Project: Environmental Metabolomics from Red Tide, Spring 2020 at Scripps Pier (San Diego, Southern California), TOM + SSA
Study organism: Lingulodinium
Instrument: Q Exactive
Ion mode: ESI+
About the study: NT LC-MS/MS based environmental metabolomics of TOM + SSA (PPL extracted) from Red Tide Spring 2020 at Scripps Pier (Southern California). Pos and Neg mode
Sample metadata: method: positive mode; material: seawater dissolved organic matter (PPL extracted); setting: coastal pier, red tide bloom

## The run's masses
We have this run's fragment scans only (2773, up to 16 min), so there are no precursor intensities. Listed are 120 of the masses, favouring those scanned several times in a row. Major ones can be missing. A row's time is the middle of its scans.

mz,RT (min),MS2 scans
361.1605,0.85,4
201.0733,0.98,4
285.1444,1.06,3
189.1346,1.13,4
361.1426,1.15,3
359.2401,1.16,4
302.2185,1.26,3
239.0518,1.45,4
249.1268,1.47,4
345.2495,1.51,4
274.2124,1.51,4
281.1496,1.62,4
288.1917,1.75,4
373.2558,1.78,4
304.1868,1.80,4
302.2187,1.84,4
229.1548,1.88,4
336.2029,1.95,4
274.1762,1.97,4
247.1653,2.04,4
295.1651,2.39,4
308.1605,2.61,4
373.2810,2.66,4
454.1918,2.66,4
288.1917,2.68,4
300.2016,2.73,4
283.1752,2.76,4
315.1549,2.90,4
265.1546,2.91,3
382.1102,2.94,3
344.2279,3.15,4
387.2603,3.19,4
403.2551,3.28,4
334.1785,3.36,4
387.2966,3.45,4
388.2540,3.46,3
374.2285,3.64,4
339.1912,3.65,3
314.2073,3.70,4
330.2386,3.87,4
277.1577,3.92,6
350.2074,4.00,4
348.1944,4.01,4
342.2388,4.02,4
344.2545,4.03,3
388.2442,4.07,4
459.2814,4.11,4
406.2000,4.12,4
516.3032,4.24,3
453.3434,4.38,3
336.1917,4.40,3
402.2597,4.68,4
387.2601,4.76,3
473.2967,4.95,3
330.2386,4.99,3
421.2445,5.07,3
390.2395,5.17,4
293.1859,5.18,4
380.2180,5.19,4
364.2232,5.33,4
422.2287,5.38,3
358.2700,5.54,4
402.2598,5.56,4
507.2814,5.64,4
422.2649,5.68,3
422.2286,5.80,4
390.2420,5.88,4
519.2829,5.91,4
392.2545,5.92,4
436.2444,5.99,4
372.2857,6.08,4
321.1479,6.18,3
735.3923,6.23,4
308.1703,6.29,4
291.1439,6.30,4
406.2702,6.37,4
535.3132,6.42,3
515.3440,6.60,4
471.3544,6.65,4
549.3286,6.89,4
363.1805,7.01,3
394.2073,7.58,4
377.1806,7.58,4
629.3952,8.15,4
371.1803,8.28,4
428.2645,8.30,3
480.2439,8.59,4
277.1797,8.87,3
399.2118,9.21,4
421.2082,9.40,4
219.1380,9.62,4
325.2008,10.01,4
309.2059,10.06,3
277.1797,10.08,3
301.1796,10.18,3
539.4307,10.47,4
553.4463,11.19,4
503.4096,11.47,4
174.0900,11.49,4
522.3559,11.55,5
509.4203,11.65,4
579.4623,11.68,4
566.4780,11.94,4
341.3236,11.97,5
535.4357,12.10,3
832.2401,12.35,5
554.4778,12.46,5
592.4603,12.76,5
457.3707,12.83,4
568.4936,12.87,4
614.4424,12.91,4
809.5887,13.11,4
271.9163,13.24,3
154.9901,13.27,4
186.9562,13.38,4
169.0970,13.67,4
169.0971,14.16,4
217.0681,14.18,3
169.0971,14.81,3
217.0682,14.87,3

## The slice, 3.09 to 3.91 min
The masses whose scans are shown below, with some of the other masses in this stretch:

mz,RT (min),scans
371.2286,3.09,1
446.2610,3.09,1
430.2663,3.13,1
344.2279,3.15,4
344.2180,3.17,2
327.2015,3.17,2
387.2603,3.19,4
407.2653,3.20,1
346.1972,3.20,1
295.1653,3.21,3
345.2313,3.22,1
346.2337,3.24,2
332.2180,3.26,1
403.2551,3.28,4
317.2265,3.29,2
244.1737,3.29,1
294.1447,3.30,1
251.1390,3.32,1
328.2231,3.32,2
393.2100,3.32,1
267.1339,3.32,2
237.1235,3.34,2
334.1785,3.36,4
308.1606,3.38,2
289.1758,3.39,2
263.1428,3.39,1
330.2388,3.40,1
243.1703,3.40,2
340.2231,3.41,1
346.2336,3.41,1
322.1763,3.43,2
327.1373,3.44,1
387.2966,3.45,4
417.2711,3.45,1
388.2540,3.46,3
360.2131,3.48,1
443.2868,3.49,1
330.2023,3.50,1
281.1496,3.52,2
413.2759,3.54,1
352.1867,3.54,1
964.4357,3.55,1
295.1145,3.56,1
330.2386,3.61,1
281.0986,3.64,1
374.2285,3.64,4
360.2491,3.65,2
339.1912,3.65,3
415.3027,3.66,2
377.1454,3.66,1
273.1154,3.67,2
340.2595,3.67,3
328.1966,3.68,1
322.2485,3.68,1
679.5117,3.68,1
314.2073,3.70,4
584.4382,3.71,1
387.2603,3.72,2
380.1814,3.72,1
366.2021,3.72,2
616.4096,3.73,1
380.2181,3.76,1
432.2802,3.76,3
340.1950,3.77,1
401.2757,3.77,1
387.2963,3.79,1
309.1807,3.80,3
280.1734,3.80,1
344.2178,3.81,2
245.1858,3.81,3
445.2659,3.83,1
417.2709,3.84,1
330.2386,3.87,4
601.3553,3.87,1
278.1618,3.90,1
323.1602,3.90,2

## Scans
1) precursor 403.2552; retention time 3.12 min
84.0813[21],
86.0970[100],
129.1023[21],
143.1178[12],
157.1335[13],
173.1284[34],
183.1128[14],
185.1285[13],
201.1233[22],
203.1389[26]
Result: Best ion formula, uncertain: C18H35N4O6+. Estimated probability 0.60.
Annotated peaks: 84.0813 = C5H10N+; 86.0970 = C5H12N+; 129.1023 = C6H13N2O+; 143.1178 = C7H15N2O+; 157.1335 = C8H17N2O+; 173.1284 = C8H17N2O2+; 183.1128 = C9H15N2O2+; 185.1285 = C9H17N2O2+; 201.1233 = C9H17N2O3+; 203.1389 = C9H19N2O3+

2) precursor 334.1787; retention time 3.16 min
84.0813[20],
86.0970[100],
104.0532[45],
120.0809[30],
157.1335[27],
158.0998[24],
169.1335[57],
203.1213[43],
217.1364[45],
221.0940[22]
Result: Ion C14H28N3O4S+, likely [M+H]+ of C14H27N3O4S; structure open. Estimated probability 0.99.
Annotated peaks: 84.0813 = C5H10N+; 86.0970 = C5H12N+; 104.0532 = C4H10NS+; 157.1335 = C8H17N2O+ loss of C6H11NO3S; 158.0998 = C8H16NS+ loss of C6H12N2O4; 169.1335 = C9H17N2O+ loss of C5H11NO3S; 203.1213 = C9H19N2OS+ loss of C5H9NO3; 217.1364 = C10H21N2OS+ loss of C4H7NO3
Candidates for C14H27N3O4S [M+H]+, with the chance of each: Leu-Met-Ala, CSCCC(NC(=O)C(N)CC(C)C)C(=O)NC(C)C(=O)O: 10%; Ile-Met-Ala, CCC(C)C(N)C(=O)NC(CCSC)C(=O)NC(C)C(=O)O: 3%; none of these: 87%

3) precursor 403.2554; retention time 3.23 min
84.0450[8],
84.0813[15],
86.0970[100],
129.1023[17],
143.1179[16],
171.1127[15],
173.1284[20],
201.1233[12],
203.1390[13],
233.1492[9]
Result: Best ion formula, uncertain: C18H35N4O6+. Estimated probability 0.60.
Annotated peaks: 84.0450 = C4H6NO+; 84.0813 = C5H10N+; 86.0970 = C5H12N+; 129.1023 = C6H13N2O+; 143.1179 = C7H15N2O+; 171.1127 = C8H15N2O2+; 173.1284 = C8H17N2O2+; 201.1233 = C9H17N2O3+; 203.1390 = C9H19N2O3+; 233.1492 = C10H21N2O4+ loss of C8H14N2O2

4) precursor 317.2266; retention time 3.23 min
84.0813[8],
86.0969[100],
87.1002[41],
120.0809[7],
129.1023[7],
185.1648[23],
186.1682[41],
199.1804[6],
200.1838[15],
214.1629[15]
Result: By mass alone: 129.1023 C6H13N2O+, 86.0969 C5H12N+, 84.0813 C5H10N+. Often a marker: 86.0969 (leucine or isoleucine immonium); isomers are possible.

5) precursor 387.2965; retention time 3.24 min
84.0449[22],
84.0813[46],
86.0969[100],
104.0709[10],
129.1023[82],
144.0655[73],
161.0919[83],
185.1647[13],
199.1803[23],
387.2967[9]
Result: Ion C19H39N4O4+, likely [M+H]+ of C19H38N4O4; structure open. Estimated probability 0.94. Likely class: Polypeptides.
Annotated peaks: 84.0449 = C4H6NO+; 84.0813 = C5H10N+; 86.0969 = C5H12N+; 104.0709 = C4H10NO2+; 129.1023 = C6H13N2O+; 144.0655 = C6H10NO3+; 161.0919 = C6H13N2O3+; 185.1647 = C10H21N2O+; 199.1803 = C11H23N2O+ loss of C8H16N2O3; 387.2967 = C19H39N4O4+ precursor

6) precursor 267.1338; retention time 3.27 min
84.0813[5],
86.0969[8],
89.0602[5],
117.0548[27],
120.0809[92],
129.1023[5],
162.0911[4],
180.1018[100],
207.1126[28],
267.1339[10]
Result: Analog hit: 3-hydroxypentanoyl phenylalanine | CCC(O)CC(=O)NC(Cc1ccccc1)C(=O)O | [M+H]+ | delta +0.9952 | +N -CH. So [M+H]+ of C13H18N2O4. Treat the relationship as a lead only.
Annotated peaks: 180.1018 = C10H14NO2+ loss of C3H5NO2; 207.1126 = C11H15N2O2+ loss of C2H4O2; 267.1339 = C13H19N2O4+ precursor

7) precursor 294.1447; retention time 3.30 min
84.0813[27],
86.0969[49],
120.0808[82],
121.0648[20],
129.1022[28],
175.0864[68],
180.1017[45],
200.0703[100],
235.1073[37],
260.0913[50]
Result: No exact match. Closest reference: asparaginyl-phenylalanine, NC(=O)CC(N)C(=O)NC(Cc1ccccc1)C(=O)O ([M+H]+ 280.1292), shifted by +14.0157 (+CH2). That gives C14H19N3O4 ([M+H]+). Suggests one more CH2 (methylated form or homolog). The formula is firmer than the structure.
Annotated peaks: 84.0813 = C5H10N+; 86.0969 = C5H12N+; 121.0648 = C8H9O+ loss of C6H11N3O3; 175.0864 = C10H11N2O+ loss of C4H9NO3; 180.1017 = C10H14NO2+ loss of C4H6N2O2; 200.0703 = C12H10NO2+; 235.1073 = C12H15N2O3+ loss of C2H5NO

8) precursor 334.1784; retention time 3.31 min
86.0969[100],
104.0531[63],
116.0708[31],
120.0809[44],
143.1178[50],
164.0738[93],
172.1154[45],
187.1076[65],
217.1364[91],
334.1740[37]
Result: Ion C14H28N3O4S+, likely [M+H]+ of C14H27N3O4S; structure open. A better scan would help confirm this. Estimated probability 0.80.
Annotated peaks: 86.0969 = C5H12N+; 104.0531 = C4H10NS+; 116.0708 = C5H10NO2+; 143.1178 = C7H15N2O+ loss of C7H13NO3S; 164.0738 = C6H14NO2S+ loss of C8H14N2O2; 172.1154 = C9H18NS+ loss of C5H10N2O4; 187.1076 = C8H15N2O3+ loss of C6H13NOS; 217.1364 = C10H21N2OS+ loss of C4H7NO3

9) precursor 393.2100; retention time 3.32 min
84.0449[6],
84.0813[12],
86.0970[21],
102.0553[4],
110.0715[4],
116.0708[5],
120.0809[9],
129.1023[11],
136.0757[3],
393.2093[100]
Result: By mass alone: 136.0757 C8H10NO+, 129.1023 C6H13N2O+, 116.0708 C5H10NO2+, 110.0715 C5H8N3+, 102.0553 C4H8NO2+, 86.0970 C5H12N+, 84.0813 C5H10N+, 84.0449 C4H6NO+. Often a marker: 110.0715 (histidine immonium), 86.0970 (leucine or isoleucine immonium), 84.0813 (lysine or pipecolate immonium); isomers are possible.

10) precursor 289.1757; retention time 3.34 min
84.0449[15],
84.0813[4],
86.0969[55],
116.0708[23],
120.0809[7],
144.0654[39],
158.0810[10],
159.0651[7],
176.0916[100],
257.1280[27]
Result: Ion C13H25N2O5+, likely [M+H]+ of C13H24N2O5; structure open. Estimated probability 0.99.
Annotated peaks: 84.0449 = C4H6NO+; 84.0813 = C5H10N+; 86.0969 = C5H12N+; 116.0708 = C5H10NO2+ loss of C8H15NO3; 144.0654 = C6H10NO3+ loss of C7H15NO2; 158.0810 = C7H12NO3+ loss of C6H13NO2; 159.0651 = C7H11O4+ loss of C6H14N2O; 176.0916 = C7H14NO4+ loss of C6H11NO

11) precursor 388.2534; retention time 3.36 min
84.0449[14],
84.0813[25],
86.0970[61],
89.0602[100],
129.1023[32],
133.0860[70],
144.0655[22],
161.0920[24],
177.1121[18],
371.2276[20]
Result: The ion is C16H38NO9+. Estimated probability 0.99.
Annotated peaks: 89.0602 = C4H9O2+; 133.0860 = C6H13O3+; 177.1121 = C8H17O4+; 371.2276 = C16H35O9+ loss of NH3

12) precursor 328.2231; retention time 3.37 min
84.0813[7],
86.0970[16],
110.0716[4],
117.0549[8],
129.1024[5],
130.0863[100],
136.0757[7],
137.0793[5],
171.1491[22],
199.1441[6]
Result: Ion C16H30N3O4+, likely [M+H]+ of C16H29N3O4; structure open. Estimated probability 0.77.
Annotated peaks: 84.0813 = C5H10N+; 86.0970 = C5H12N+; 110.0716 = C5H8N3+; 117.0549 = C5H9O3+; 129.1024 = C6H13N2O+ loss of C10H17NO3; 130.0863 = C6H12NO2+ loss of C10H18N2O2; 136.0757 = C8H10NO+ loss of C8H20N2O3; 171.1491 = C9H19N2O+ loss of C7H11NO3; 199.1441 = C10H19N2O2+ loss of C6H11NO2

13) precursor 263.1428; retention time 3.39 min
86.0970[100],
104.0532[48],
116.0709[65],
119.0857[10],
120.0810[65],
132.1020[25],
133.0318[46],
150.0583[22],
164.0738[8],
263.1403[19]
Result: Ion C11H23N2O3S+, likely [M+H]+ of C11H22N2O3S; structure open. Estimated probability 0.84.
Annotated peaks: 86.0970 = C5H12N+ loss of C6H11NO3S; 104.0532 = C4H10NS+ loss of C7H13NO3; 116.0709 = C5H10NO2+ loss of C6H13NOS; 119.0857 = C9H11+; 132.1020 = C6H14NO2+ loss of C5H9NOS; 133.0318 = C5H9O2S+ loss of C6H14N2O; 150.0583 = C5H12NO2S+ loss of C6H11NO; 164.0738 = C6H14NO2S+ loss of C5H9NO; 263.1403 = C11H23N2O3S+ precursor

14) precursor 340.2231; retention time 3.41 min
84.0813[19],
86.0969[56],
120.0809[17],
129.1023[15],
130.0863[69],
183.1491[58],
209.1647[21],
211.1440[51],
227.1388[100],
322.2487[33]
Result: Ion C17H30N3O4+, likely [M+H]+ of C17H29N3O4; structure open. Estimated probability 0.95.
Annotated peaks: 84.0813 = C5H10N+; 86.0969 = C5H12N+; 129.1023 = C6H13N2O+; 130.0863 = C6H12NO2+; 183.1491 = C10H19N2O+ loss of C7H11NO3; 209.1647 = C12H21N2O+ loss of C5H9NO3; 211.1440 = C11H19N2O2+ loss of C6H11NO2; 227.1388 = C11H19N2O3+ loss of C6H11NO
Candidates for C17H29N3O4 [M+H]+, with the chance of each: COC(=O)C1CCCN1C(=O)C1CCCN1C(=O)C(N)CC(C)C (in silico): 11%; none of these: 89%

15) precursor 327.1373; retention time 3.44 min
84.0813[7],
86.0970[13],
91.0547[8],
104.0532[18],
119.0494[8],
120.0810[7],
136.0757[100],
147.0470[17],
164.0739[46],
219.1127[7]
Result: Ion C15H23N2O4S+, likely [M+H]+ of C15H22N2O4S; structure open. Estimated probability 0.98.
Annotated peaks: 84.0813 = C5H10N+; 86.0970 = C5H12N+; 91.0547 = C7H7+; 104.0532 = C4H10NS+; 119.0494 = C8H7O+; 136.0757 = C8H10NO+ loss of C7H13NO3S; 147.0470 = C6H11O2S+ loss of C9H12N2O2; 164.0739 = C6H14NO2S+ loss of C9H9NO2; 219.1127 = C12H15N2O2+ loss of C3H8O2S
Candidates for C15H22N2O4S [M+H]+, with the chance of each: COC(=O)C(CCSC)NC(=O)C(N)Cc1ccc(O)cc1 (in silico): 22%; none of these: 78%

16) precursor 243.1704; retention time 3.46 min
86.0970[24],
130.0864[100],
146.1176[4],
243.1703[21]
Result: Ion C12H23N2O3+, likely [M+H]+ of C12H22N2O3; structure open. Estimated probability 0.93.
Annotated peaks: 86.0970 = C5H12N+ loss of C7H11NO3; 130.0864 = C6H12NO2+ loss of C6H11NO; 243.1703 = C12H23N2O3+ precursor

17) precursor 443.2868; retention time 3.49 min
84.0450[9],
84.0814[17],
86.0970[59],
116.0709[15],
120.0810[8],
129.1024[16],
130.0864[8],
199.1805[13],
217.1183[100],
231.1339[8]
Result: Ion C21H39N4O6+, likely [M+H]+ of C21H38N4O6; structure open. Estimated probability 0.94.
Annotated peaks: 84.0450 = C4H6NO+; 84.0814 = C5H10N+; 86.0970 = C5H12N+; 116.0709 = C5H10NO2+; 129.1024 = C6H13N2O+; 130.0864 = C6H12NO2+; 199.1805 = C11H23N2O+; 217.1183 = C9H17N2O4+; 231.1339 = C10H19N2O4+

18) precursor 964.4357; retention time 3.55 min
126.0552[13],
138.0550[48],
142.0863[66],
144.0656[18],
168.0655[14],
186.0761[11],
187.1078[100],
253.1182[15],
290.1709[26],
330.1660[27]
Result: Ion C40H66N7O20+, likely [M+H]+ of C40H65N7O20; structure open. Estimated probability 0.91.
Annotated peaks: 126.0552 = C6H8NO2+; 138.0550 = C7H8NO2+; 142.0863 = C7H12NO2+; 144.0656 = C6H10NO3+; 168.0655 = C8H10NO3+; 186.0761 = C8H12NO4+; 187.1078 = C8H15N2O3+; 253.1182 = C12H17N2O4+; 290.1709 = C12H24N3O5+; 330.1660 = C14H24N3O6+

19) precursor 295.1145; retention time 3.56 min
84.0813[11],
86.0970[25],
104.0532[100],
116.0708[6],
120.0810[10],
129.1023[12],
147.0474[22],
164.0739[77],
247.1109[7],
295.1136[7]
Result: Ion C11H23N2O3S2+, likely [M+H]+ of C11H22N2O3S2; structure open. Estimated probability 0.99.
Annotated peaks: 84.0813 = C5H10N+; 86.0970 = C5H12N+; 104.0532 = C4H10NS+ loss of C7H13NO3S; 116.0708 = C5H10NO2+ loss of C6H13NOS2; 129.1023 = C6H13N2O+ loss of C5H10O2S2; 147.0474 = C6H11O2S+ loss of C5H12N2OS; 164.0739 = C6H14NO2S+ loss of C5H9NOS; 247.1109 = C10H19N2O3S+ loss of CH4S; 295.1136 = C11H23N2O3S2+ precursor
Candidates for C11H22N2O3S2 [M+H]+, with the chance of each: COC(=O)C(CCSC)NC(=O)C(N)CCSC (in silico): 19%; none of these: 81%

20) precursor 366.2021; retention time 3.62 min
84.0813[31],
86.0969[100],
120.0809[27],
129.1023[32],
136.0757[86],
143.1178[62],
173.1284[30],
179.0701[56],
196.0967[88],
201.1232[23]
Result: Ion C18H28N3O5+, likely [M+H]+ of C18H27N3O5; structure open. Estimated probability 0.99.
Annotated peaks: 84.0813 = C5H10N+; 86.0969 = C5H12N+; 129.1023 = C6H13N2O+; 136.0757 = C8H10NO+; 143.1178 = C7H15N2O+; 173.1284 = C8H17N2O2+ loss of C10H11NO3; 179.0701 = C10H11O3+ loss of C8H17N3O2; 196.0967 = C10H14NO3+ loss of C8H14N2O2; 201.1232 = C9H17N2O3+ loss of C9H11NO2

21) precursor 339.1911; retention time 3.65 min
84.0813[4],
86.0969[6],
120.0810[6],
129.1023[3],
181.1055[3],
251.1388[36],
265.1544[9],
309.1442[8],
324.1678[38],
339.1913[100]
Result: Best ion formula, uncertain: C17H27N2O5+. Estimated probability 0.79.
Annotated peaks: 84.0813 = C5H10N+; 86.0969 = C5H12N+; 129.1023 = C6H13N2O+; 251.1388 = C13H19N2O3+ loss of C4H8O2; 265.1544 = C14H21N2O3+ loss of C3H6O2; 309.1442 = C15H21N2O5+ loss of C2H6; 324.1678 = C16H24N2O5+•; 339.1913 = C17H27N2O5+ precursor

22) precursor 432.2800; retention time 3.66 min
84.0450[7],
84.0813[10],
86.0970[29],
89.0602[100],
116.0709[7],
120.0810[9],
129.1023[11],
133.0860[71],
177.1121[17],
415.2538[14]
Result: The ion is C18H42NO10+. Estimated probability 1.00.
Annotated peaks: 89.0602 = C4H9O2+; 133.0860 = C6H13O3+; 177.1121 = C8H17O4+; 415.2538 = C18H39O10+ loss of NH3

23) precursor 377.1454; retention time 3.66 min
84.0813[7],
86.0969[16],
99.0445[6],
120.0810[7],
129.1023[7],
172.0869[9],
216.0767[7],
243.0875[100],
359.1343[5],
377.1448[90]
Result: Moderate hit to Riboflavin, c12nc(=O)nc(O)c-1nc1cc(C)c(C)cc1n2CC(O)C(O)C(O)CO; C17H20N4O6 as [M+H]+. The formula is firmer than the structure.
Annotated peaks: 99.0445 = C5H7O2+; 172.0869 = C10H10N3+; 216.0767 = C11H10N3O2+ loss of C6H11NO4; 377.1448 = C17H21N4O6+ precursor

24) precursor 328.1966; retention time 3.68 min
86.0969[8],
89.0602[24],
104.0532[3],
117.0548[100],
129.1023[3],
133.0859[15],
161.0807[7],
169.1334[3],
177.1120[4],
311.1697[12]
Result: The ion is C13H30NO8+. Estimated probability 0.99. Likely class: Carboxylic acids and derivatives.
Annotated peaks: 89.0602 = C4H9O2+; 117.0548 = C5H9O3+; 133.0859 = C6H13O3+ loss of C7H17NO5; 161.0807 = C7H13O4+; 177.1120 = C8H17O4+ loss of C5H13NO4; 311.1697 = C13H27O8+ loss of NH3

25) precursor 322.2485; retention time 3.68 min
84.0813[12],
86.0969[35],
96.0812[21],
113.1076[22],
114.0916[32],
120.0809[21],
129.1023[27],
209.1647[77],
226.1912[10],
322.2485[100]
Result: The ion is C18H32N3O2+. This ion alone may not settle the call. Estimated probability 0.97.
Annotated peaks: 84.0813 = C5H10N+; 86.0969 = C5H12N+; 96.0812 = C6H10N+; 113.1076 = C6H13N2+; 114.0916 = C6H12NO+; 129.1023 = C6H13N2O+ loss of C12H19NO; 209.1647 = C12H21N2O+ loss of C6H11NO; 226.1912 = C12H24N3O+ loss of C6H8O; 322.2485 = C18H32N3O2+ precursor

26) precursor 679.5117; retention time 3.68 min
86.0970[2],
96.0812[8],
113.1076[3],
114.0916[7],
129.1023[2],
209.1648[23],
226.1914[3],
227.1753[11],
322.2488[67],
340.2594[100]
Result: Best ion formula, uncertain: C36H67N6O6+. Estimated probability 0.81.
Annotated peaks: 96.0812 = C6H10N+; 114.0916 = C6H12NO+; 209.1648 = C12H21N2O+; 227.1753 = C12H23N2O2+; 322.2488 = C18H32N3O2+; 340.2594 = C18H34N3O3+

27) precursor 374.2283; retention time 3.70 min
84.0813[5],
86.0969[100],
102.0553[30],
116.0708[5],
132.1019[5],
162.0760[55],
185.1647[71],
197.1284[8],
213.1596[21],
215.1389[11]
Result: Ion C17H32N3O6+, likely [M+H]+ of C17H31N3O6; structure open. Estimated probability 0.97.
Annotated peaks: 84.0813 = C5H10N+; 86.0969 = C5H12N+; 102.0553 = C4H8NO2+; 116.0708 = C5H10NO2+; 132.1019 = C6H14NO2+; 162.0760 = C6H12NO4+; 185.1647 = C10H21N2O+ loss of C7H11NO5; 197.1284 = C10H17N2O2+ loss of C7H15NO4; 213.1596 = C11H21N2O2+ loss of C6H11NO4; 215.1389 = C10H19N2O3+ loss of C7H13NO3

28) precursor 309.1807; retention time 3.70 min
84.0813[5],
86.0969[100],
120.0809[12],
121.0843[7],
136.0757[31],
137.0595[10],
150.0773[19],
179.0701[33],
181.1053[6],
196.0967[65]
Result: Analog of Ile-Tyr (CCC(C)C(N)C(=O)NC(Cc1ccc(O)cc1)C(=O)O); mass difference +14.0157, +CH2. So [M+H]+ of C16H24N2O4. Most simply one more CH2 (methylated form or homolog), position undetermined. The scaffold is a hypothesis.
Annotated peaks: 84.0813 = C5H10N+; 86.0969 = C5H12N+; 136.0757 = C8H10NO+ loss of C8H15NO3; 137.0595 = C8H9O2+ loss of C8H16N2O2; 179.0701 = C10H11O3+ loss of C6H14N2O; 196.0967 = C10H14NO3+ loss of C6H11NO

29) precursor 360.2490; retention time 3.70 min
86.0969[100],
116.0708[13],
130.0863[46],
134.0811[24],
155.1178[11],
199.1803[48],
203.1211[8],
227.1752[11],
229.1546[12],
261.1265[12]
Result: Ion C17H34N3O5+, likely [M+H]+ of C17H33N3O5; structure open. Estimated probability 0.99.
Annotated peaks: 86.0969 = C5H12N+; 116.0708 = C5H10NO2+; 130.0863 = C6H12NO2+; 134.0811 = C5H12NO3+; 155.1178 = C8H15N2O+; 199.1803 = C11H23N2O+ loss of C6H11NO4; 227.1752 = C12H23N2O2+ loss of C5H11NO3; 229.1546 = C11H21N2O3+ loss of C6H13NO2

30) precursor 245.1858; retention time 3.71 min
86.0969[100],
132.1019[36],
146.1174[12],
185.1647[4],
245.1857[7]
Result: Ion C12H25N2O3+, likely [M+H]+ of C12H24N2O3; structure open. Estimated probability 0.92.
Annotated peaks: 86.0969 = C5H12N+ loss of C7H13NO3; 132.1019 = C6H14NO2+ loss of C6H11NO; 146.1174 = C7H16NO2+ loss of C5H9NO; 185.1647 = C10H21N2O+ loss of C2H4O2; 245.1857 = C12H25N2O3+ precursor

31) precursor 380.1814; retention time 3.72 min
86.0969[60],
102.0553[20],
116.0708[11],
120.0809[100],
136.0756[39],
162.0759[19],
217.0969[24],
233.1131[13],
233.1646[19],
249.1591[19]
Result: Ion C18H26N3O6+, likely [M+H]+ of C18H25N3O6; structure open. Estimated probability 0.98.
Annotated peaks: 86.0969 = C5H12N+; 102.0553 = C4H8NO2+; 116.0708 = C5H10NO2+; 136.0756 = C8H10NO+; 162.0759 = C6H12NO4+; 217.0969 = C12H13N2O2+ loss of C6H13NO4; 233.1131 = C9H17N2O5+ loss of C9H9NO; 233.1646 = C14H21N2O+ loss of C4H5NO5

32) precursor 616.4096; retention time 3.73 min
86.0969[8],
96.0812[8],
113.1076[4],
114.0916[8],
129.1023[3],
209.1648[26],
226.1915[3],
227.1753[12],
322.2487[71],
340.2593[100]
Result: By mass alone: 114.0916 C6H12NO+, 96.0812 C6H10N+, 86.0969 C5H12N+.

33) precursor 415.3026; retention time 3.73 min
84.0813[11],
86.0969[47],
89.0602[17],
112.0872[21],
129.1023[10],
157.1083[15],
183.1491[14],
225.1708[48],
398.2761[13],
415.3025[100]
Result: Ion C19H39N6O4+, likely [M+H]+ of C19H38N6O4; structure open. Estimated probability 0.99.
Annotated peaks: 84.0813 = C5H10N+; 86.0969 = C5H12N+; 112.0872 = C5H10N3+; 129.1023 = C6H13N2O+; 157.1083 = C6H13N4O+; 183.1491 = C10H19N2O+; 225.1708 = C11H21N4O+ loss of C8H18N2O3; 398.2761 = C19H36N5O4+ loss of NH3; 415.3025 = C19H39N6O4+ precursor

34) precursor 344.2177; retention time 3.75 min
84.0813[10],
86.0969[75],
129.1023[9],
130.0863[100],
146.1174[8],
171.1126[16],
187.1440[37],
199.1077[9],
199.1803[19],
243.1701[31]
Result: Ion C16H30N3O5+, likely [M+H]+ of C16H29N3O5; structure open. Estimated probability 0.99.
Annotated peaks: 84.0813 = C5H10N+; 86.0969 = C5H12N+; 129.1023 = C6H13N2O+; 130.0863 = C6H12NO2+; 146.1174 = C7H16NO2+ loss of C9H14N2O3; 171.1126 = C8H15N2O2+ loss of C8H15NO3; 187.1440 = C9H19N2O2+ loss of C7H11NO3; 199.1077 = C9H15N2O3+ loss of C7H15NO2; 199.1803 = C11H23N2O+ loss of C5H7NO4; 243.1701 = C12H23N2O3+ loss of C4H7NO2

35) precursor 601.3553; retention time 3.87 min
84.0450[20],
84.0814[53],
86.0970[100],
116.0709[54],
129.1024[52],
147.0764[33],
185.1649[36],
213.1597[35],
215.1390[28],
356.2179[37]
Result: Ion C27H49N6O9+, likely [M+H]+ of C27H48N6O9; structure open. A better scan would help confirm this. Estimated probability 0.92.
Annotated peaks: 84.0450 = C4H6NO+; 84.0814 = C5H10N+; 86.0970 = C5H12N+; 116.0709 = C5H10NO2+; 129.1024 = C6H13N2O+; 147.0764 = C5H11N2O3+; 185.1649 = C10H21N2O+; 213.1597 = C11H21N2O2+; 215.1390 = C10H19N2O3+; 356.2179 = C17H30N3O5+

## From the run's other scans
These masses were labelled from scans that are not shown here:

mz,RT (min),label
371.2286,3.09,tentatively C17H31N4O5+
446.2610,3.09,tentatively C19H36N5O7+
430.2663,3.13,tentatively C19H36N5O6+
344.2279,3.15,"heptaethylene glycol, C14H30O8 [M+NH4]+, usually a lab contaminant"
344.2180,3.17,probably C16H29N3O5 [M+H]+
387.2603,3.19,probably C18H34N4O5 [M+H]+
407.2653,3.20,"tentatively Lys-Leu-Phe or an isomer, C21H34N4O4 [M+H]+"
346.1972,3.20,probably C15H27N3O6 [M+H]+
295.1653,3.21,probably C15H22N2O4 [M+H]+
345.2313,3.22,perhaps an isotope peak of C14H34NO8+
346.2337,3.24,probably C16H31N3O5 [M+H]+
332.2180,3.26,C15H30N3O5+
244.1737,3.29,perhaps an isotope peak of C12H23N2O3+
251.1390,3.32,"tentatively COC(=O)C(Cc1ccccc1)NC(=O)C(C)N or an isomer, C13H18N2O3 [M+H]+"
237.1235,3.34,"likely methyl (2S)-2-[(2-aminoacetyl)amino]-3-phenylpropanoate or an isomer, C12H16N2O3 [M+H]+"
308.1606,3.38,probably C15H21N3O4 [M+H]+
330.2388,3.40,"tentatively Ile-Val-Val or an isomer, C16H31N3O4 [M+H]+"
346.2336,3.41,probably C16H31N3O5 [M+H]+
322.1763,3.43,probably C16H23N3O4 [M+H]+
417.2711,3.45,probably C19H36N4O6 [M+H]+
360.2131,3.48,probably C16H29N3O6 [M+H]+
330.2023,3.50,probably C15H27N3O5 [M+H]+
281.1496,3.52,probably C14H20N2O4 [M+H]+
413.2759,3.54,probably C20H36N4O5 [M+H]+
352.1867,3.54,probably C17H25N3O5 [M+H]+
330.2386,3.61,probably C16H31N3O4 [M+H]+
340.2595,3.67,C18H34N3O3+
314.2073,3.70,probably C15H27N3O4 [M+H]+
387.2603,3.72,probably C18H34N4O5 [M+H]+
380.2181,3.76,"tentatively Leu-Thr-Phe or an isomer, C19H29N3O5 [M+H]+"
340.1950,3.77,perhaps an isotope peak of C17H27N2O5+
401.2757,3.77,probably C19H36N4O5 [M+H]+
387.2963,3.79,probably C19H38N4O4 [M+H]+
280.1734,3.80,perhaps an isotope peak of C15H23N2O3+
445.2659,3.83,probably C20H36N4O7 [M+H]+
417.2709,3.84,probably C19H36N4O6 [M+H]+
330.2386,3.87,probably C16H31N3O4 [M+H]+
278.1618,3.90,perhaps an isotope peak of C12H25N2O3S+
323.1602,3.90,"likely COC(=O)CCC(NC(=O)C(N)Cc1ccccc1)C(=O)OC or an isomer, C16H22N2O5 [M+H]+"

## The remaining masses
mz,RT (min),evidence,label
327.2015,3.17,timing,"probably [M+H]+ of the molecule that gives 344.2279 (heptaethylene glycol), usually a lab contaminant"
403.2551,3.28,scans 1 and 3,tentatively C18H35N4O6+
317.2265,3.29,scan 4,unknown
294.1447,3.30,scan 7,probably C14H19N3O4 [M+H]+
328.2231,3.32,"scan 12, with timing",probably [M+H-H2O]+ of the molecule that gives 346.2337 (C16H31N3O5)
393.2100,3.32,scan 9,unknown
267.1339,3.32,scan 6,probably C13H18N2O4 [M+H]+
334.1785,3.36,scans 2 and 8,probably C14H27N3O4S [M+H]+
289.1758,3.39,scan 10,probably C13H24N2O5 [M+H]+
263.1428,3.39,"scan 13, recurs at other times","probably C11H22N2O3S [M+H]+ (perhaps background, or a peak's tail)"
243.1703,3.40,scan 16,probably C12H22N2O3 [M+H]+
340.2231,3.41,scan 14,probably C17H29N3O4 [M+H]+
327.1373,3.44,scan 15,probably C15H22N2O4S [M+H]+
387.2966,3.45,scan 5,probably C19H38N4O4 [M+H]+
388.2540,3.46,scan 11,"C16H38NO9+, in a PEG-type series, so probably a contaminant"
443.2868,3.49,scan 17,probably C21H38N4O6 [M+H]+
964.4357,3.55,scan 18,probably C40H65N7O20 [M+H]+
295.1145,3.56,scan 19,probably C11H22N2O3S2 [M+H]+
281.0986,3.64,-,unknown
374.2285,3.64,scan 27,probably C17H31N3O6 [M+H]+
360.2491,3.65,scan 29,probably C17H33N3O5 [M+H]+
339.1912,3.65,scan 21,tentatively C17H27N2O5+
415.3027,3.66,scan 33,probably C19H38N6O4 [M+H]+
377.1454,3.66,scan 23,"tentatively Riboflavin or an isomer, C17H20N4O6 [M+H]+"
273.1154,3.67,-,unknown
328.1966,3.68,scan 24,C13H30NO8+
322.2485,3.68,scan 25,probably C18H32N3O2+
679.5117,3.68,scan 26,tentatively C36H67N6O6+
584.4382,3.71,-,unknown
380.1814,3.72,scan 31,probably C18H25N3O6 [M+H]+
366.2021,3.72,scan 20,probably C18H27N3O5 [M+H]+
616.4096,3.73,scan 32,unknown
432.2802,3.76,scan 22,"C18H42NO10+, in a PEG-type series, so probably a contaminant"
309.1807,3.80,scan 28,probably C16H24N2O4 [M+H]+
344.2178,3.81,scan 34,probably C16H29N3O5 [M+H]+
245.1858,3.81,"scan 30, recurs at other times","probably C12H24N2O3 [M+H]+ (perhaps background, or a peak's tail)"
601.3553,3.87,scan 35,probably C27H48N6O9 [M+H]+

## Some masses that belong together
- At 3.15 min, 2 masses probably come from one molecule, heptaethylene glycol (C14H30O8), usually a lab contaminant: 344.2279 [M+NH4]+ and 327.2015 [M+H]+.
- At 3.24 min, 2 masses probably come from one molecule, C16H31N3O5: 346.2337 [M+H]+ and 328.2231 [M+H-H2O]+.